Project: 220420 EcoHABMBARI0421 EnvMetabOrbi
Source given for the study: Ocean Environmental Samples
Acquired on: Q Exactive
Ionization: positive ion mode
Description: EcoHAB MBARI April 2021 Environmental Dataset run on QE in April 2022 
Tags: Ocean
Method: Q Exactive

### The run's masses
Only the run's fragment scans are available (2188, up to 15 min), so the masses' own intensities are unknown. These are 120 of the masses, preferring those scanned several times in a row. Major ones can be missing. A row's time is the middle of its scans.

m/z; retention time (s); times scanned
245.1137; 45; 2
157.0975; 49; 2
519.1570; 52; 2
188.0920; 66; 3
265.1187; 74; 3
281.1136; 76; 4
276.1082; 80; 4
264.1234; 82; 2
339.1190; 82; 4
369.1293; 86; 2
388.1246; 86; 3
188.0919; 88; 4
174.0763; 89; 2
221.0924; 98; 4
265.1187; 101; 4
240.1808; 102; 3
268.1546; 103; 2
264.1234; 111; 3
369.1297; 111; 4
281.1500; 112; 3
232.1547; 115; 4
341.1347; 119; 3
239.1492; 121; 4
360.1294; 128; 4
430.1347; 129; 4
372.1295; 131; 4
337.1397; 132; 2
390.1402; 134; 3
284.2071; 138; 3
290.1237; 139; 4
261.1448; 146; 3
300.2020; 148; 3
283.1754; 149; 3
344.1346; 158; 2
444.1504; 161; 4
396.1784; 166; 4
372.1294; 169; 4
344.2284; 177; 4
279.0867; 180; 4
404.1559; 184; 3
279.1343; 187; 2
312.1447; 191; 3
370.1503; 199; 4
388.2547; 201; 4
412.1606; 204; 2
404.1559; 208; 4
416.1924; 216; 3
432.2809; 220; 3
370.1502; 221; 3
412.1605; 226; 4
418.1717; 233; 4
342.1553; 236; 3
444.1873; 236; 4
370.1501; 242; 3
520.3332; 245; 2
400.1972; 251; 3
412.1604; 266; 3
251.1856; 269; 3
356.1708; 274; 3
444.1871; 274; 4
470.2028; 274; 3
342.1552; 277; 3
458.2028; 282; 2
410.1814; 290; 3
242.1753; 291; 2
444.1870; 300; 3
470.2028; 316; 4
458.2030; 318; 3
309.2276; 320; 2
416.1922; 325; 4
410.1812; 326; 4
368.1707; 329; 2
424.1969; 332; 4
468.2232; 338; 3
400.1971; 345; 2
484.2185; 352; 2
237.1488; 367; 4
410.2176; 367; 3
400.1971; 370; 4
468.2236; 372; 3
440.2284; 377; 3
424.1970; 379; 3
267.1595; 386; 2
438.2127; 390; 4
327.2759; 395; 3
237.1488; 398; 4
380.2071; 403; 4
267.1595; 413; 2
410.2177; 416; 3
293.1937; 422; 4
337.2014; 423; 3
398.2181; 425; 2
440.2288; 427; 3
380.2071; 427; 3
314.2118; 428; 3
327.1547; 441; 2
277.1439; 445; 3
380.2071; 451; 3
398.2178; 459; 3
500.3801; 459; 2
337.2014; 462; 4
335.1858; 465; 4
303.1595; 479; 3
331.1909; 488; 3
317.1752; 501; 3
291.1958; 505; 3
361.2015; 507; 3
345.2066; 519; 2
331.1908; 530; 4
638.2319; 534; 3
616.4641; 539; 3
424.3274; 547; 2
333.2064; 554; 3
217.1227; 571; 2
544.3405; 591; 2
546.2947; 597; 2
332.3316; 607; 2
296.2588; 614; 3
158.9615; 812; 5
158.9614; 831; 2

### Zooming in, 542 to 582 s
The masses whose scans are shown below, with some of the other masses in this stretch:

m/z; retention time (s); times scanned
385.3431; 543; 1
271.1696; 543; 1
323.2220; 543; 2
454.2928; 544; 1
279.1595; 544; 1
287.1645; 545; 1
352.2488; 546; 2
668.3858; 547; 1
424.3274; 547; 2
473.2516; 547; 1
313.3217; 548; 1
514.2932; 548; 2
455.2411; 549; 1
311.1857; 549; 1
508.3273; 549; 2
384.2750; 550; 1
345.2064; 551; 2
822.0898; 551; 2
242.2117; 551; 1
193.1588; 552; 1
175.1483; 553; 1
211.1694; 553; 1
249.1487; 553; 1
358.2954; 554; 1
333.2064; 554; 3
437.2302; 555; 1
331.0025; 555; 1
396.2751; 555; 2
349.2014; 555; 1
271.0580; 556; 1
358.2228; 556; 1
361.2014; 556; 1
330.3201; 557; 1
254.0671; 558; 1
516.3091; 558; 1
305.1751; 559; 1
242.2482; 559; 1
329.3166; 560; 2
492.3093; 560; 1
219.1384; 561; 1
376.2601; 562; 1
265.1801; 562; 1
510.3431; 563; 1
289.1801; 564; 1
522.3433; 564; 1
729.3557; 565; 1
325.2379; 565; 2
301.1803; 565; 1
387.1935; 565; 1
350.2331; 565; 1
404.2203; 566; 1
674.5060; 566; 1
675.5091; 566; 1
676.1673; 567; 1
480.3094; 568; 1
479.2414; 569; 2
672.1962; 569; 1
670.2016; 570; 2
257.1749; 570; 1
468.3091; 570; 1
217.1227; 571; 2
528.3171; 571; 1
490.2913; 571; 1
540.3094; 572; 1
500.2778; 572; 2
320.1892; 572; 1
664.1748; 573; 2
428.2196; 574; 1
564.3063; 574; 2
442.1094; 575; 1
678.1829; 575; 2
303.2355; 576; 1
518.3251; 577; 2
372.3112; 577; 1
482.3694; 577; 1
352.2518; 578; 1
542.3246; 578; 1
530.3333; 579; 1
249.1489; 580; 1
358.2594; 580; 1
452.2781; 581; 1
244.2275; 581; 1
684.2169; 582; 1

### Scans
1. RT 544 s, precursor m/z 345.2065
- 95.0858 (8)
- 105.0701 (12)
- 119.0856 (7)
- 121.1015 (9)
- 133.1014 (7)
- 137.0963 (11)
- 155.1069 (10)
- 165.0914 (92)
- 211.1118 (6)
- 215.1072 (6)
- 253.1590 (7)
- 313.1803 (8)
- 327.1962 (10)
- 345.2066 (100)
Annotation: Ion formula C21H29O4+; adduct and structure open.
Annotated peaks: 95.0858 = C7H11+; 105.0701 = C8H9+; 119.0856 = C9H11+; 121.1015 = C9H13+; 133.1014 = C10H13+; 137.0963 = C9H13O+; 155.1069 = C9H15O2+ loss of C12H14O2; 165.0914 = C10H13O2+ loss of C11H16O2; 211.1118 = C15H15O+ loss of C6H14O3; 215.1072 = C14H15O2+ loss of C7H14O2; 253.1590 = C18H21O+ loss of C3H8O3; 313.1803 = C20H25O3+ loss of CH4O; 327.1962 = C21H27O3+ loss of H2O; 345.2066 = C21H29O4+ precursor

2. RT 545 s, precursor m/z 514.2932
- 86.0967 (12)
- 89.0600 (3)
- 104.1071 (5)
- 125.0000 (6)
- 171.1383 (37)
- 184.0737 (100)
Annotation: Fragments are those of a lysophosphatidylcholine. Mass fits LPC 18:5, C26H44NO7P, as [M+H]+.
Annotated peaks: 86.0967 = C5H12N+; 104.1071 = C5H14NO+; 125.0000 = C2H6O4P+; 171.1383 = C10H19O2+; 184.0737 = C5H15NO4P+

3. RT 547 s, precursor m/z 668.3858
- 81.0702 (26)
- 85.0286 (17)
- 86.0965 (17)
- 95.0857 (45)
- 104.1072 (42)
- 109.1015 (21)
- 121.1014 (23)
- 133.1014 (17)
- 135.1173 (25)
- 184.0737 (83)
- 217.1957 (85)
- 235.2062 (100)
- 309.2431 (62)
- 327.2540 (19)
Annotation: By mass alone: 135.1173 C10H15+, 133.1014 C10H13+, 121.1014 C9H13+, 109.1015 C8H13+, 104.1072 C5H14NO+, 95.0857 C7H11+, 86.0965 C5H12N+, 85.0286 C4H5O2+, 81.0702 C6H9+.

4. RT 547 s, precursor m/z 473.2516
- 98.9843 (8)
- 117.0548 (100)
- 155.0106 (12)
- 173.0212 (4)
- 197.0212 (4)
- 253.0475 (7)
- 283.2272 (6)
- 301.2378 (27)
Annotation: Tentatively the lipid LPG 14:0;O (C20H41O10P, [M+H]+).
Annotated peaks: 98.9843 = H4O4P+; 117.0548 = C5H9O3+; 155.0106 = C3H8O5P+; 173.0212 = C3H10O6P+; 197.0212 = C5H10O6P+; 253.0475 = C8H14O7P+; 283.2272 = C17H31O3+; 301.2378 = C17H33O4+ loss of C3H9O6P

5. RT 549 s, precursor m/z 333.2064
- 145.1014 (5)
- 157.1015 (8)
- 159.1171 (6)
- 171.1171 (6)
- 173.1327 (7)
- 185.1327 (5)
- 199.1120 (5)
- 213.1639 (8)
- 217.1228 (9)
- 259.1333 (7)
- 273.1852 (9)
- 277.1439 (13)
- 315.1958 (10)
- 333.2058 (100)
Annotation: Ion formula C20H29O4+; adduct and structure open.
Annotated peaks: 145.1014 = C11H13+ loss of C9H16O4; 157.1015 = C12H13+ loss of C8H16O4; 159.1171 = C12H15+ loss of C8H14O4; 171.1171 = C13H15+ loss of C7H14O4; 173.1327 = C13H17+ loss of C7H12O4; 185.1327 = C14H17+ loss of C6H12O4; 199.1120 = C14H15O+ loss of C6H14O3; 213.1639 = C16H21+ loss of C4H8O4; 217.1228 = C14H17O2+ loss of C6H12O2; 259.1333 = C16H19O3+ loss of C4H10O; 273.1852 = C18H25O2+ loss of C2H4O2; 277.1439 = C16H21O4+ loss of C4H8; 315.1958 = C20H27O3+ loss of H2O; 333.2058 = C20H29O4+ precursor

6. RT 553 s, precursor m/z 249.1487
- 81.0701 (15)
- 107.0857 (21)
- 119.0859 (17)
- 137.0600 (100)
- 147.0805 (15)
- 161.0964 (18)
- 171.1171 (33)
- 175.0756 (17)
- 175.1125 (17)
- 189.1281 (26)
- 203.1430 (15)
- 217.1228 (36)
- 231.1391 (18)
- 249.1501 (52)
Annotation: Ion formula C15H21O3+; adduct and structure open.
Annotated peaks: 81.0701 = C6H9+ loss of C9H12O3; 107.0857 = C8H11+ loss of C7H10O3; 119.0859 = C9H11+ loss of C6H10O3; 137.0600 = C8H9O2+ loss of C7H12O; 147.0805 = C10H11O+ loss of C5H10O2; 161.0964 = C11H13O+ loss of C4H8O2; 171.1171 = C13H15+ loss of C2H6O3; 175.0756 = C11H11O2+ loss of C4H10O; 175.1125 = C12H15O+ loss of C3H6O2; 189.1281 = C13H17O+ loss of C2H4O2; 203.1430 = C14H19O+ loss of CH2O2; 217.1228 = C14H17O2+ loss of CH4O; 231.1391 = C15H19O2+ loss of H2O; 249.1501 = C15H21O3+ precursor

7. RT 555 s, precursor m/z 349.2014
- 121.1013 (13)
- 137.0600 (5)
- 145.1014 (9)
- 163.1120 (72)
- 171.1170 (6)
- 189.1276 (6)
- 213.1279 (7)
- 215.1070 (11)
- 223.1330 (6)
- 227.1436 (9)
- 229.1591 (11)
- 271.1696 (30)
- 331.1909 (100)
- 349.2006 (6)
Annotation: Likely formula C20H28O5 ([M+H]+, ion C20H29O5+).
Annotated peaks: 121.1013 = C9H13+; 137.0600 = C8H9O2+; 145.1014 = C11H13+; 163.1120 = C11H15O+ loss of C9H14O4; 171.1170 = C13H15+ loss of C7H14O5; 189.1276 = C13H17O+ loss of C7H12O4; 213.1279 = C15H17O+ loss of C5H12O4; 215.1070 = C14H15O2+ loss of C6H14O3; 223.1330 = C13H19O3+ loss of C7H10O2; 227.1436 = C16H19O+ loss of C4H10O4; 229.1591 = C16H21O+ loss of C4H8O4; 271.1696 = C18H23O2+ loss of C2H6O3; 331.1909 = C20H27O4+ loss of H2O; 349.2006 = C20H29O5+ precursor

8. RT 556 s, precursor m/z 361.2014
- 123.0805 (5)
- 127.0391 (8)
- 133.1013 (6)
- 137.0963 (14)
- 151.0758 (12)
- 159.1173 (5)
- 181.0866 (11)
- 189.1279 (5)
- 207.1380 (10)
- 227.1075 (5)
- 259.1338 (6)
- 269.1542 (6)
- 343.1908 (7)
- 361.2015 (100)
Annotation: Ion formula C21H29O5+; adduct and structure open.
Annotated peaks: 123.0805 = C8H11O+; 127.0391 = C6H7O3+; 133.1013 = C10H13+; 137.0963 = C9H13O+; 151.0758 = C9H11O2+; 159.1173 = C12H15+; 181.0866 = C10H13O3+ loss of C11H16O2; 189.1279 = C13H17O+ loss of C8H12O4; 207.1380 = C13H19O2+ loss of C8H10O3; 227.1075 = C15H15O2+ loss of C6H14O3; 259.1338 = C16H19O3+ loss of C5H10O2; 269.1542 = C18H21O2+ loss of C3H8O3; 343.1908 = C21H27O4+ loss of H2O; 361.2015 = C21H29O5+ precursor

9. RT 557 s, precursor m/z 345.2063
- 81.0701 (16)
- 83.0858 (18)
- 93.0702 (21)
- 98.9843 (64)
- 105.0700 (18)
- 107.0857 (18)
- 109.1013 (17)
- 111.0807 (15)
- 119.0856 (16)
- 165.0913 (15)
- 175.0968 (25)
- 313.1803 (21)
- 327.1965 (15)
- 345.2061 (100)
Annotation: Ion formula C21H29O4+; adduct and structure open.
Annotated peaks: 81.0701 = C6H9+; 83.0858 = C6H11+; 93.0702 = C7H9+; 105.0700 = C8H9+; 107.0857 = C8H11+; 109.1013 = C8H13+; 111.0807 = C7H11O+; 119.0856 = C9H11+; 165.0913 = C10H13O2+ loss of C11H16O2; 175.0968 = C8H15O4+ loss of C13H14; 313.1803 = C20H25O3+ loss of CH4O; 327.1965 = C21H27O3+ loss of H2O; 345.2061 = C21H29O4+ precursor
Chance of each structure for C21H28O4 [M+H]+: Formebolone, CC12C=C(C=O)C(=O)C=C1CCC1C2C(O)CC2(C)C1CCC2(C)O: 0.12; not listed: 0.88

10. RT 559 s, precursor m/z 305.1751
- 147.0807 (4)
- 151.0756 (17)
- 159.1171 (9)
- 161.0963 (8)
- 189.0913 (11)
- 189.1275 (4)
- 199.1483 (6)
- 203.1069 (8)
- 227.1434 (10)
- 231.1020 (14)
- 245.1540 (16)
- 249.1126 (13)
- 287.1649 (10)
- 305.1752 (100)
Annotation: Ion formula C18H25O4+; adduct and structure open.
Annotated peaks: 147.0807 = C10H11O+ loss of C8H14O3; 151.0756 = C9H11O2+ loss of C9H14O2; 159.1171 = C12H15+ loss of C6H10O4; 161.0963 = C11H13O+ loss of C7H12O3; 189.0913 = C12H13O2+ loss of C6H12O2; 189.1275 = C13H17O+ loss of C5H8O3; 199.1483 = C15H19+ loss of C3H6O4; 203.1069 = C13H15O2+ loss of C5H10O2; 227.1434 = C16H19O+ loss of C2H6O3; 231.1020 = C14H15O3+ loss of C4H10O; 245.1540 = C16H21O2+ loss of C2H4O2; 249.1126 = C14H17O4+ loss of C4H8; 287.1649 = C18H23O3+ loss of H2O; 305.1752 = C18H25O4+ precursor

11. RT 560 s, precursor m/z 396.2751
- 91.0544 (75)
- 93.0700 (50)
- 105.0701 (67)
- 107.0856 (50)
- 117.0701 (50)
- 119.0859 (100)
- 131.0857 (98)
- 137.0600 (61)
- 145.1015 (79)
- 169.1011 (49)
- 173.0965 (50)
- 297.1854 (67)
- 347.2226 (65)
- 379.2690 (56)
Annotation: Likely formula C22H34O5 ([M+NH4]+, ion C22H38NO5+).
Annotated peaks: 91.0544 = C7H7+; 93.0700 = C7H9+; 105.0701 = C8H9+; 107.0856 = C8H11+; 117.0701 = C9H9+; 119.0859 = C9H11+; 131.0857 = C10H11+; 137.0600 = C8H9O2+; 145.1015 = C11H13+; 169.1011 = C13H13+; 173.0965 = C12H13O+; 297.1854 = C20H25O2+; 347.2226 = C21H31O4+

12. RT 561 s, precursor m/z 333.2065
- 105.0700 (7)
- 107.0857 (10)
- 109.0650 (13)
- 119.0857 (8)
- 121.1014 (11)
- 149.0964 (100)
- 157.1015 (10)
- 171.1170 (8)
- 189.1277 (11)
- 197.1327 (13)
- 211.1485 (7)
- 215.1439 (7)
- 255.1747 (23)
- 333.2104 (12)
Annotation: Ion formula C20H29O4+; adduct and structure open.
Annotated peaks: 105.0700 = C8H9+; 107.0857 = C8H11+; 109.0650 = C7H9O+; 119.0857 = C9H11+; 121.1014 = C9H13+; 149.0964 = C10H13O+ loss of C10H16O3; 157.1015 = C12H13+ loss of C8H16O4; 171.1170 = C13H15+ loss of C7H14O4; 189.1277 = C13H17O+ loss of C7H12O3; 197.1327 = C15H17+ loss of C5H12O4; 211.1485 = C16H19+ loss of C4H10O4; 215.1439 = C15H19O+ loss of C5H10O3; 255.1747 = C18H23O+ loss of C2H6O3; 333.2104 = C20H29O4+ precursor

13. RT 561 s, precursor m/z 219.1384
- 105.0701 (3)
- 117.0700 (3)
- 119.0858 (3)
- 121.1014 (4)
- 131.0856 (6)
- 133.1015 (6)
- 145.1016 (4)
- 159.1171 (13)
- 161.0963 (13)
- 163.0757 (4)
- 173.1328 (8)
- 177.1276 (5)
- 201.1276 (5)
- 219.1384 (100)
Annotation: Ion formula C14H19O2+; adduct and structure open.
Annotated peaks: 105.0701 = C8H9+ loss of C6H10O2; 117.0700 = C9H9+ loss of C5H10O2; 119.0858 = C9H11+ loss of C5H8O2; 121.1014 = C9H13+ loss of C5H6O2; 131.0856 = C10H11+ loss of C4H8O2; 133.1015 = C10H13+ loss of C4H6O2; 145.1016 = C11H13+ loss of C3H6O2; 159.1171 = C12H15+ loss of C2H4O2; 161.0963 = C11H13O+ loss of C3H6O; 163.0757 = C10H11O2+ loss of C4H8; 173.1328 = C13H17+ loss of CH2O2; 177.1276 = C12H17O+ loss of C2H2O; 201.1276 = C14H17O+ loss of H2O; 219.1384 = C14H19O2+ precursor

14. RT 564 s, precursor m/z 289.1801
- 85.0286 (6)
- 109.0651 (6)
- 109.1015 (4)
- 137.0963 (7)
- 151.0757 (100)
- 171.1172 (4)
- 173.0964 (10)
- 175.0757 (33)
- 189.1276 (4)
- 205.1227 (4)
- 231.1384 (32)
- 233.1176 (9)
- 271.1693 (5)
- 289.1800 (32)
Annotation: Ion formula C18H25O3+; adduct and structure open. Possibly formed in the source.
Annotated peaks: 85.0286 = C4H5O2+; 109.0651 = C7H9O+ loss of C11H16O2; 137.0963 = C9H13O+ loss of C9H12O2; 151.0757 = C9H11O2+ loss of C9H14O; 173.0964 = C12H13O+ loss of C6H12O2; 175.0757 = C11H11O2+ loss of C7H14O; 189.1276 = C13H17O+ loss of C5H8O2; 231.1384 = C15H19O2+ loss of C3H6O; 233.1176 = C14H17O3+ loss of C4H8; 271.1693 = C18H23O2+ loss of H2O; 289.1800 = C18H25O3+ precursor

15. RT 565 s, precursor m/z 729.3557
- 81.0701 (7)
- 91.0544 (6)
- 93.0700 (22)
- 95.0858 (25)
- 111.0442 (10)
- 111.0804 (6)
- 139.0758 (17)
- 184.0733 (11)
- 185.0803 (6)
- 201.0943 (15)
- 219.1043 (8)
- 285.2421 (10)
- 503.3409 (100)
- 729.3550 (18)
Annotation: By mass alone: 139.0758 C8H11O2+, 111.0804 C7H11O+, 111.0442 C6H7O2+, 95.0858 C7H11+, 93.0700 C7H9+, 91.0544 C7H7+, 81.0701 C6H9+.

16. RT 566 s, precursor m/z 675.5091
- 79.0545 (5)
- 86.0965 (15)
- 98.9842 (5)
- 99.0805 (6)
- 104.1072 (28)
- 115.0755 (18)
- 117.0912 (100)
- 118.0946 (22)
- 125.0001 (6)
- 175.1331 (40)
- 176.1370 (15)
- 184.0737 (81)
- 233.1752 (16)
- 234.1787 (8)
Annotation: By mass alone: 117.0912 C6H13O2+, 115.0755 C6H11O2+, 104.1072 C5H14NO+, 99.0805 C6H11O+, 86.0965 C5H12N+, 79.0545 C6H7+.

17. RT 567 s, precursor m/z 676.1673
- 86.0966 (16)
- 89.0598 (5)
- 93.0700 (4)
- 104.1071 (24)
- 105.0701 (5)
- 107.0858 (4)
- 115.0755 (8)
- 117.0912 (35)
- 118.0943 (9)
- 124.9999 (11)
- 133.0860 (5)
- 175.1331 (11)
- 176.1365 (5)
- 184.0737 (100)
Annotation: Candidate ion formulas, none certain: C34H30NO14+, score 0.59. If C34H30NO14+: peaks explained: 133.0860 C6H13O3+, 117.0912 C6H13O2+, 115.0755 C6H11O2+, 105.0701 C8H9+, 104.1071 C5H14NO+, 89.0598 C4H9O2+, 86.0966 C5H12N+.

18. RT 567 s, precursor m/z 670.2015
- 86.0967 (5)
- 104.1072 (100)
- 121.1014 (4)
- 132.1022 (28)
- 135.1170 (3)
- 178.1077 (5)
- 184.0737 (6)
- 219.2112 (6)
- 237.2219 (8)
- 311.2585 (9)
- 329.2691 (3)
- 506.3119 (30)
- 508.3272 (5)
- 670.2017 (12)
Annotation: By mass alone: 132.1022 C6H14NO2+, 104.1072 C5H14NO+, 86.0967 C5H12N+.

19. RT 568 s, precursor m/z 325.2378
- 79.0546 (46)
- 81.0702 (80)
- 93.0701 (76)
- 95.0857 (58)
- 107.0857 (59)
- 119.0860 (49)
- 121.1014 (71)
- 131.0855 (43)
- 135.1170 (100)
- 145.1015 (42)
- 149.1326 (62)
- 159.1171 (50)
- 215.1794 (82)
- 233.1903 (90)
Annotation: Probably MG 16:3, C19H32O4, as [M+H]+.
Annotated peaks: 79.0546 = C6H7+; 81.0702 = C6H9+; 93.0701 = C7H9+; 95.0857 = C7H11+; 107.0857 = C8H11+; 119.0860 = C9H11+; 121.1014 = C9H13+; 131.0855 = C10H11+; 135.1170 = C10H15+ loss of C9H18O4; 145.1015 = C11H13+; 149.1326 = C11H17+ loss of C8H16O4; 159.1171 = C12H15+; 215.1794 = C16H23+; 233.1903 = C16H25O+ loss of C3H8O3

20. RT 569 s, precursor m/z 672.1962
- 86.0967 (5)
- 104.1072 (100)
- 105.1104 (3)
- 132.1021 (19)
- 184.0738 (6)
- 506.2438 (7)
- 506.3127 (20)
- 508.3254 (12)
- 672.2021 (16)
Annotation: By mass alone: 132.1021 C6H14NO2+, 104.1072 C5H14NO+.

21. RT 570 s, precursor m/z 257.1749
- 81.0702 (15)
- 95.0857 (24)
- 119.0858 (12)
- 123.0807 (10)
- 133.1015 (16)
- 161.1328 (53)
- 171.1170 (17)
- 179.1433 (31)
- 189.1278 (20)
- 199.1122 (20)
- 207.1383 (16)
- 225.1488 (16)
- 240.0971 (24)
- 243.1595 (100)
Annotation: Tentatively the lipid FA 13:2;O2 methyl ester (C14H24O4, [M+H]+).
Annotated peaks: 81.0702 = C6H9+ loss of C8H16O4; 95.0857 = C7H11+ loss of C7H14O4; 119.0858 = C9H11+; 123.0807 = C8H11O+ loss of C6H14O3; 133.1015 = C10H13+; 161.1328 = C12H17+; 171.1170 = C13H15+; 179.1433 = C12H19O+ loss of C2H6O3; 189.1278 = C13H17O+; 207.1383 = C13H19O2+; 225.1488 = C13H21O3+ loss of CH4O; 243.1595 = C13H23O4+ loss of CH2

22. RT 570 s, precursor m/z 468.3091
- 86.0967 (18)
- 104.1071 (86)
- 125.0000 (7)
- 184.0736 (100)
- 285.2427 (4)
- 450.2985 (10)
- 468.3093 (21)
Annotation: Level 3: LPC 14:0 | C22H46NO7P | [M+H]+.
Annotated peaks: 86.0967 = C5H12N+; 104.1071 = C5H14NO+; 125.0000 = C2H6O4P+; 184.0736 = C5H15NO4P+; 450.2985 = C22H45NO6P+ loss of H2O; 468.3093 = C22H47NO7P+ precursor

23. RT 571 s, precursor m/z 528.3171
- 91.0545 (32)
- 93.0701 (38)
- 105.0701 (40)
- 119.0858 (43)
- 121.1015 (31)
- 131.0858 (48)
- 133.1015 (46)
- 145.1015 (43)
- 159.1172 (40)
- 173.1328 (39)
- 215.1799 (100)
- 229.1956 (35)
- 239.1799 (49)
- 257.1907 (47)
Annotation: Tentative composition C27H46NO9+.
Annotated peaks: 91.0545 = C7H7+; 93.0701 = C7H9+; 105.0701 = C8H9+; 119.0858 = C9H11+; 121.1015 = C9H13+; 131.0858 = C10H11+; 133.1015 = C10H13+; 145.1015 = C11H13+; 159.1172 = C12H15+; 173.1328 = C13H17+; 215.1799 = C16H23+; 229.1956 = C17H25+; 239.1799 = C18H23+; 257.1907 = C18H25O+

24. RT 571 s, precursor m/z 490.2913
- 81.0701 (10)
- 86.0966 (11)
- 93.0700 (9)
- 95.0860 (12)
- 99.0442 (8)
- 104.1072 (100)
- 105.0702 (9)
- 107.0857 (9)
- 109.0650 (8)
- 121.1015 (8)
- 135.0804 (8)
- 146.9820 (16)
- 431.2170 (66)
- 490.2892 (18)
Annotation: Elutes with scan 22, and the two masses fit one molecule, C22H46NO7P, as [M+H]+ there and [M+Na]+ here. Probably LPC 14:0, C22H46NO7P, as [M+Na]+.
Annotated peaks: 81.0701 = C6H9+; 86.0966 = C5H12N+; 93.0700 = C7H9+; 95.0860 = C7H11+; 99.0442 = C5H7O2+; 104.1072 = C5H14NO+; 105.0702 = C8H9+; 107.0857 = C8H11+; 109.0650 = C7H9O+; 121.1015 = C9H13+; 135.0804 = C9H11O+; 146.9820 = C2H5NaO4P+; 431.2170 = C19H37NaO7P+ loss of C3H9N; 490.2892 = C22H46NNaO7P+ precursor

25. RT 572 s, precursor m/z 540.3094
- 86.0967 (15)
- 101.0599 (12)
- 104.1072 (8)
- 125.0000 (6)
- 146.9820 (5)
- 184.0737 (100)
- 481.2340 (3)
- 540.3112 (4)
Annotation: By mass alone: 104.1072 C5H14NO+, 101.0599 C5H9O2+, 86.0967 C5H12N+.

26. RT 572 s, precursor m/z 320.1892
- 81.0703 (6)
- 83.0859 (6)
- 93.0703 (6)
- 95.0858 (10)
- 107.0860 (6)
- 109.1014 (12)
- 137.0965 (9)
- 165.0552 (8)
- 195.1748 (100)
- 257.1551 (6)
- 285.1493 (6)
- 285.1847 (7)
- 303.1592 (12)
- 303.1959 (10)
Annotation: Tentative composition C15H30NO4S+.
Annotated peaks: 81.0703 = C6H9+; 83.0859 = C6H11+; 93.0703 = C7H9+; 95.0858 = C7H11+; 107.0860 = C8H11+; 109.1014 = C8H13+; 137.0965 = C9H13O+; 165.0552 = C9H9O3+; 195.1748 = C13H23O+ loss of C2H7NO3S

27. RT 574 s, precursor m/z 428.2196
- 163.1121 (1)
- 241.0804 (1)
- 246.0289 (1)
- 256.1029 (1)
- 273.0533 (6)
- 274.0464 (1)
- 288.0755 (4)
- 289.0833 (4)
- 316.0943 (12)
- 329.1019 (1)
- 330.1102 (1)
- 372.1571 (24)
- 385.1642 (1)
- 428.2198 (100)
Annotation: Precursor loses C4H8 to 372.1571. Candidate ion formulas, none certain: C21H35NO6P+, score 0.19.

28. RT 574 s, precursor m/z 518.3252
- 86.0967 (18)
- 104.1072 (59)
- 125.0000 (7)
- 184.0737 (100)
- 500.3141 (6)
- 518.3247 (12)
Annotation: Level 3: LPC 18:3 | C26H48NO7P | [M+H]+.
Annotated peaks: 86.0967 = C5H12N+; 104.1072 = C5H14NO+; 125.0000 = C2H6O4P+; 184.0737 = C5H15NO4P+; 500.3141 = C26H47NO6P+ loss of H2O; 518.3247 = C26H49NO7P+ precursor

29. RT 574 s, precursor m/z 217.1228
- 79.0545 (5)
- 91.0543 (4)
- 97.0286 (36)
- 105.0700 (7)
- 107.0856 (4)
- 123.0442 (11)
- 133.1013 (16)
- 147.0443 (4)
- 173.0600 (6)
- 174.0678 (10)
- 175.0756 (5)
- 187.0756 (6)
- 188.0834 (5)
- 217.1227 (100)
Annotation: Ion formula C14H17O2+; adduct and structure open.
Annotated peaks: 79.0545 = C6H7+ loss of C8H10O2; 91.0543 = C7H7+ loss of C7H10O2; 97.0286 = C5H5O2+ loss of C9H12; 105.0700 = C8H9+ loss of C6H8O2; 107.0856 = C8H11+ loss of C6H6O2; 123.0442 = C7H7O2+ loss of C7H10; 133.1013 = C10H13+ loss of C4H4O2; 147.0443 = C9H7O2+ loss of C5H10; 173.0600 = C11H9O2+ loss of C3H8; 174.0678 = C11H10O2+•; 175.0756 = C11H11O2+ loss of C3H6; 187.0756 = C12H11O2+ loss of C2H6; 188.0834 = C12H12O2+•; 217.1227 = C14H17O2+ precursor

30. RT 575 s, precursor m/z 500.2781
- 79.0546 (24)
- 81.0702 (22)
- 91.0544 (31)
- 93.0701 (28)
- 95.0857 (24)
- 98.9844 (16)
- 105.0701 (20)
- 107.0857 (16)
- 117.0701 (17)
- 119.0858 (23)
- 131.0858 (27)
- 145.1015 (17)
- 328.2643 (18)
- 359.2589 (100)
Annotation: lysophosphatidylethanolamine; LPE 20:5; C25H42NO7P; [M+H]+.
Annotated peaks: 79.0546 = C6H7+; 81.0702 = C6H9+; 91.0544 = C7H7+; 93.0701 = C7H9+; 95.0857 = C7H11+; 98.9844 = H4O4P+; 105.0701 = C8H9+; 107.0857 = C8H11+; 117.0701 = C9H9+; 119.0858 = C9H11+; 131.0858 = C10H11+; 145.1015 = C11H13+; 328.2643 = C22H34NO+ loss of C3H9O6P; 359.2589 = C23H35O3+ loss of C2H8NO4P

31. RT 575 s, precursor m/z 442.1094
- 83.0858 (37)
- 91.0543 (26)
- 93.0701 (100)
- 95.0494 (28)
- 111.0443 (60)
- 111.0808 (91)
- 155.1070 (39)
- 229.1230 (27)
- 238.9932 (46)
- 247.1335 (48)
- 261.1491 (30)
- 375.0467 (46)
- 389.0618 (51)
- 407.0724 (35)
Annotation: Precursor loses H2O + NH3 to 407.0724. By mass alone: 155.1070 C9H15O2+, 111.0808 C7H11O+, 111.0443 C6H7O2+, 95.0494 C6H7O+, 93.0701 C7H9+, 91.0543 C7H7+, 83.0858 C6H11+.

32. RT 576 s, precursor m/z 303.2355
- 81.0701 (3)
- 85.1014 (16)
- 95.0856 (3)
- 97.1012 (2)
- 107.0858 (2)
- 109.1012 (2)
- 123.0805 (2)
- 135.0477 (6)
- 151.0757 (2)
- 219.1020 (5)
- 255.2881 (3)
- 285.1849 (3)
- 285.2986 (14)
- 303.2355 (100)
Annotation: By mass alone: 97.1012 C7H13+, 95.0856 C7H11+, 85.1014 C6H13+, 81.0701 C6H9+.

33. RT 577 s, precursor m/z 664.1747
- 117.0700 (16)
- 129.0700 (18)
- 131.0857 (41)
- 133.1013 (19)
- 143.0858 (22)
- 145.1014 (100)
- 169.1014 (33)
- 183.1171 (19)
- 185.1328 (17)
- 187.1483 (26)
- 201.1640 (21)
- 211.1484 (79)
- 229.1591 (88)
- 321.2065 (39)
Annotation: By mass alone: 169.1014 C13H13+, 145.1014 C11H13+, 143.0858 C11H11+, 133.1013 C10H13+, 131.0857 C10H11+, 129.0700 C10H9+, 117.0700 C9H9+. Candidate ion formulas, none certain: C26H34NO19+, score 0.37.

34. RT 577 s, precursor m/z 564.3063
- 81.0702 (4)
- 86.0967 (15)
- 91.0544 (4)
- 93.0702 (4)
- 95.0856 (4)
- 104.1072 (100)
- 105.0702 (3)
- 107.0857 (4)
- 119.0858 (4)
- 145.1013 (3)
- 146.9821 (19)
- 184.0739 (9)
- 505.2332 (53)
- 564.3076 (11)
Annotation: Probably LPC 20:5, C28H48NO7P, as [M+Na]+.
Annotated peaks: 81.0702 = C6H9+; 86.0967 = C5H12N+; 104.1072 = C5H14NO+; 107.0857 = C8H11+; 146.9821 = C2H5NaO4P+; 505.2332 = C25H39NaO7P+ loss of C3H9N; 564.3076 = C28H48NNaO7P+ precursor

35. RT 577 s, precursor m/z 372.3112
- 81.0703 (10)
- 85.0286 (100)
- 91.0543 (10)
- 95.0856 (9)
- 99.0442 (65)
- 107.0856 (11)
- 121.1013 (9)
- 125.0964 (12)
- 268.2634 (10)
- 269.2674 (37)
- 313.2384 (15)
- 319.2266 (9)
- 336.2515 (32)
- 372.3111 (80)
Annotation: Tentative composition C21H42NO4+. Likely class: Fatty Acyls.
Annotated peaks: 81.0703 = C6H9+; 85.0286 = C4H5O2+; 91.0543 = C7H7+; 95.0856 = C7H11+; 99.0442 = C5H7O2+; 107.0856 = C8H11+; 121.1013 = C9H13+; 125.0964 = C8H13O+; 268.2634 = C17H34NO+ loss of C4H8O3; 313.2384 = C18H33O4+ loss of C3H9N; 372.3111 = C21H42NO4+ precursor

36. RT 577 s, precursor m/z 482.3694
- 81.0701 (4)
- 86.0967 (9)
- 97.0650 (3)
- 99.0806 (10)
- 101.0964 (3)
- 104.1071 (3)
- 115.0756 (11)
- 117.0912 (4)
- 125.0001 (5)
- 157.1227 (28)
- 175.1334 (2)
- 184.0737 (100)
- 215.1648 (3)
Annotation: By mass alone: 157.1227 C9H17O2+, 115.0756 C6H11O2+, 99.0806 C6H11O+, 86.0967 C5H12N+.

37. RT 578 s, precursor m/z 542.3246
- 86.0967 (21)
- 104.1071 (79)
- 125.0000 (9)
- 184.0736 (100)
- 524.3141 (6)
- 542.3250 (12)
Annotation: Elutes with scan 34, and the two masses fit one molecule, C28H48NO7P, as [M+Na]+ there and [M+H]+ here. LPC 20:5, C28H48NO7P, [M+H]+; lysophosphatidylcholine by its class-specific fragments.
Annotated peaks: 86.0967 = C5H12N+; 104.1071 = C5H14NO+; 125.0000 = C2H6O4P+; 184.0736 = C5H15NO4P+; 524.3141 = C28H47NO6P+ loss of H2O; 542.3250 = C28H49NO7P+ precursor

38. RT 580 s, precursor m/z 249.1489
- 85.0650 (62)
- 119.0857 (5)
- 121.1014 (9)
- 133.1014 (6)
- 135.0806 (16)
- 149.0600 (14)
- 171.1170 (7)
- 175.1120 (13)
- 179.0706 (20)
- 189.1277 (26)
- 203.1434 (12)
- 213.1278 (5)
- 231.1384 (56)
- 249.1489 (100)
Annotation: Ion formula C15H21O3+; adduct and structure open.
Annotated peaks: 85.0650 = C5H9O+ loss of C10H12O2; 119.0857 = C9H11+ loss of C6H10O3; 121.1014 = C9H13+ loss of C6H8O3; 133.1014 = C10H13+ loss of C5H8O3; 135.0806 = C9H11O+ loss of C6H10O2; 149.0600 = C9H9O2+ loss of C6H12O; 171.1170 = C13H15+ loss of C2H6O3; 175.1120 = C12H15O+ loss of C3H6O2; 179.0706 = C10H11O3+ loss of C5H10; 189.1277 = C13H17O+ loss of C2H4O2; 203.1434 = C14H19O+ loss of CH2O2; 213.1278 = C15H17O+ loss of 2 H2O; 231.1384 = C15H19O2+ loss of H2O; 249.1489 = C15H21O3+ precursor

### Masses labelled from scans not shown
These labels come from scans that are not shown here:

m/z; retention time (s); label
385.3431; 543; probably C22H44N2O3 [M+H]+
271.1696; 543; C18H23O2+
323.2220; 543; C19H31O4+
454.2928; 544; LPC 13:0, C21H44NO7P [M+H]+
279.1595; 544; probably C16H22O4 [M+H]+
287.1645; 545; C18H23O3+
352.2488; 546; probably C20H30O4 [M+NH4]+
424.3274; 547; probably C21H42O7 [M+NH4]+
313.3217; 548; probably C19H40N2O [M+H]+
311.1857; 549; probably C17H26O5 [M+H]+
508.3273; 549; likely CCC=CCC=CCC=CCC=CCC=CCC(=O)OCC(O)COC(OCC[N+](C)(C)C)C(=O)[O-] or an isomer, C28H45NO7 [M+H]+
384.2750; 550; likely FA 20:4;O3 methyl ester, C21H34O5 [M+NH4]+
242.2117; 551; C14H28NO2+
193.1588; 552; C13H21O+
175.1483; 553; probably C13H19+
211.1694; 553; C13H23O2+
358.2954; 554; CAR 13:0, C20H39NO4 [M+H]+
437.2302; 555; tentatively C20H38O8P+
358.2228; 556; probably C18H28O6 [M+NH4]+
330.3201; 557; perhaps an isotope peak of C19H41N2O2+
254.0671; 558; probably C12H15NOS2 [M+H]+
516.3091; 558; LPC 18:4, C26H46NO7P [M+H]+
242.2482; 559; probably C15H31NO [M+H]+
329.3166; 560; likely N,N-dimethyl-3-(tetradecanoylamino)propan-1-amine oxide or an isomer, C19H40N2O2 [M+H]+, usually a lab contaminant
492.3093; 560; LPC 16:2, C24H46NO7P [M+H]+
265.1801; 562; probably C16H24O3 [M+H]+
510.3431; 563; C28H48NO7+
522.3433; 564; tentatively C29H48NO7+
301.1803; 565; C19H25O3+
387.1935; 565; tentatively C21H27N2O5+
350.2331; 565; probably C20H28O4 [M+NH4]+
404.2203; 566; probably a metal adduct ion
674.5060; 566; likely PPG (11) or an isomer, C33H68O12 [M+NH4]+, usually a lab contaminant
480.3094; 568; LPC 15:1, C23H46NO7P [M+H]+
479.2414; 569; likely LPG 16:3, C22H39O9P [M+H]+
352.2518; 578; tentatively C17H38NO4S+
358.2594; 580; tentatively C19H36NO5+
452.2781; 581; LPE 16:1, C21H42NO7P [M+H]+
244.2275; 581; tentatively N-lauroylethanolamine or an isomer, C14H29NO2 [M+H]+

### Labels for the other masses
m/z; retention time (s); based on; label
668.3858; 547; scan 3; unknown
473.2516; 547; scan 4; tentatively LPG 14:0;O, C20H41O10P [M+H]+
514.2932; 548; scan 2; LPC 18:5, C26H44NO7P [M+H]+
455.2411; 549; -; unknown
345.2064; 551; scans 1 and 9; C21H29O4+
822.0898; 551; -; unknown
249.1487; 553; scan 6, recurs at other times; C15H21O3+ (perhaps background, or a peak's tail)
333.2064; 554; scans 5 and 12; C20H29O4+
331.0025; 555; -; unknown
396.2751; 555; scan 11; probably C22H34O5 [M+NH4]+
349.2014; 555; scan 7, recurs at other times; probably C20H28O5 [M+H]+ (perhaps background, or a peak's tail)
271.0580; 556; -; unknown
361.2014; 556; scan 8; C21H29O5+
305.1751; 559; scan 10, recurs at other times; C18H25O4+ (perhaps background, or a peak's tail)
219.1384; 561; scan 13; C14H19O2+
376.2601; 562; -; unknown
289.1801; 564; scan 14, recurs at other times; C18H25O3+ (perhaps background, or a peak's tail)
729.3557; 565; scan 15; unknown
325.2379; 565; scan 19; likely MG 16:3, C19H32O4 [M+H]+
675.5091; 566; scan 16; unknown
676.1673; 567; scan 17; unknown
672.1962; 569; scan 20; unknown
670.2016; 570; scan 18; unknown
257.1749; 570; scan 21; tentatively FA 13:2;O2 methyl ester, C14H24O4 [M+H]+
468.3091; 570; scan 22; LPC 14:0, C22H46NO7P [M+H]+
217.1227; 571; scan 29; C14H17O2+
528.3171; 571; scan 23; tentatively C27H46NO9+
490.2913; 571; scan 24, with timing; probably [M+Na]+ of the molecule that gives 468.3091 (LPC 14:0)
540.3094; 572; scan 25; unknown
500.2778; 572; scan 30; LPE 20:5, C25H42NO7P [M+H]+
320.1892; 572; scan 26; tentatively C15H30NO4S+
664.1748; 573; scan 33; unknown
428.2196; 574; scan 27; unknown
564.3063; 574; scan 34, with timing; probably [M+Na]+ of the molecule that gives 542.3246 (LPC 20:5)
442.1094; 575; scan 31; unknown
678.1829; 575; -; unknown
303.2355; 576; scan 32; unknown
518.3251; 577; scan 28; LPC 18:3, C26H48NO7P [M+H]+
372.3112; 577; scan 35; tentatively C21H42NO4+
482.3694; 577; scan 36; unknown
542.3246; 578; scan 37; LPC 20:5, C28H48NO7P [M+H]+
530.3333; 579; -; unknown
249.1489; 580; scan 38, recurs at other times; C15H21O3+ (perhaps background, or a peak's tail)
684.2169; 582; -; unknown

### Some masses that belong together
- At 570 s, 2 masses probably come from one molecule, LPC 14:0 (C22H46NO7P): 468.3091 [M+H]+ and 490.2913 [M+Na]+.
- At 578 s, 2 masses probably come from one molecule, LPC 20:5 (C28H48NO7P): 542.3246 [M+H]+ and 564.3063 [M+Na]+.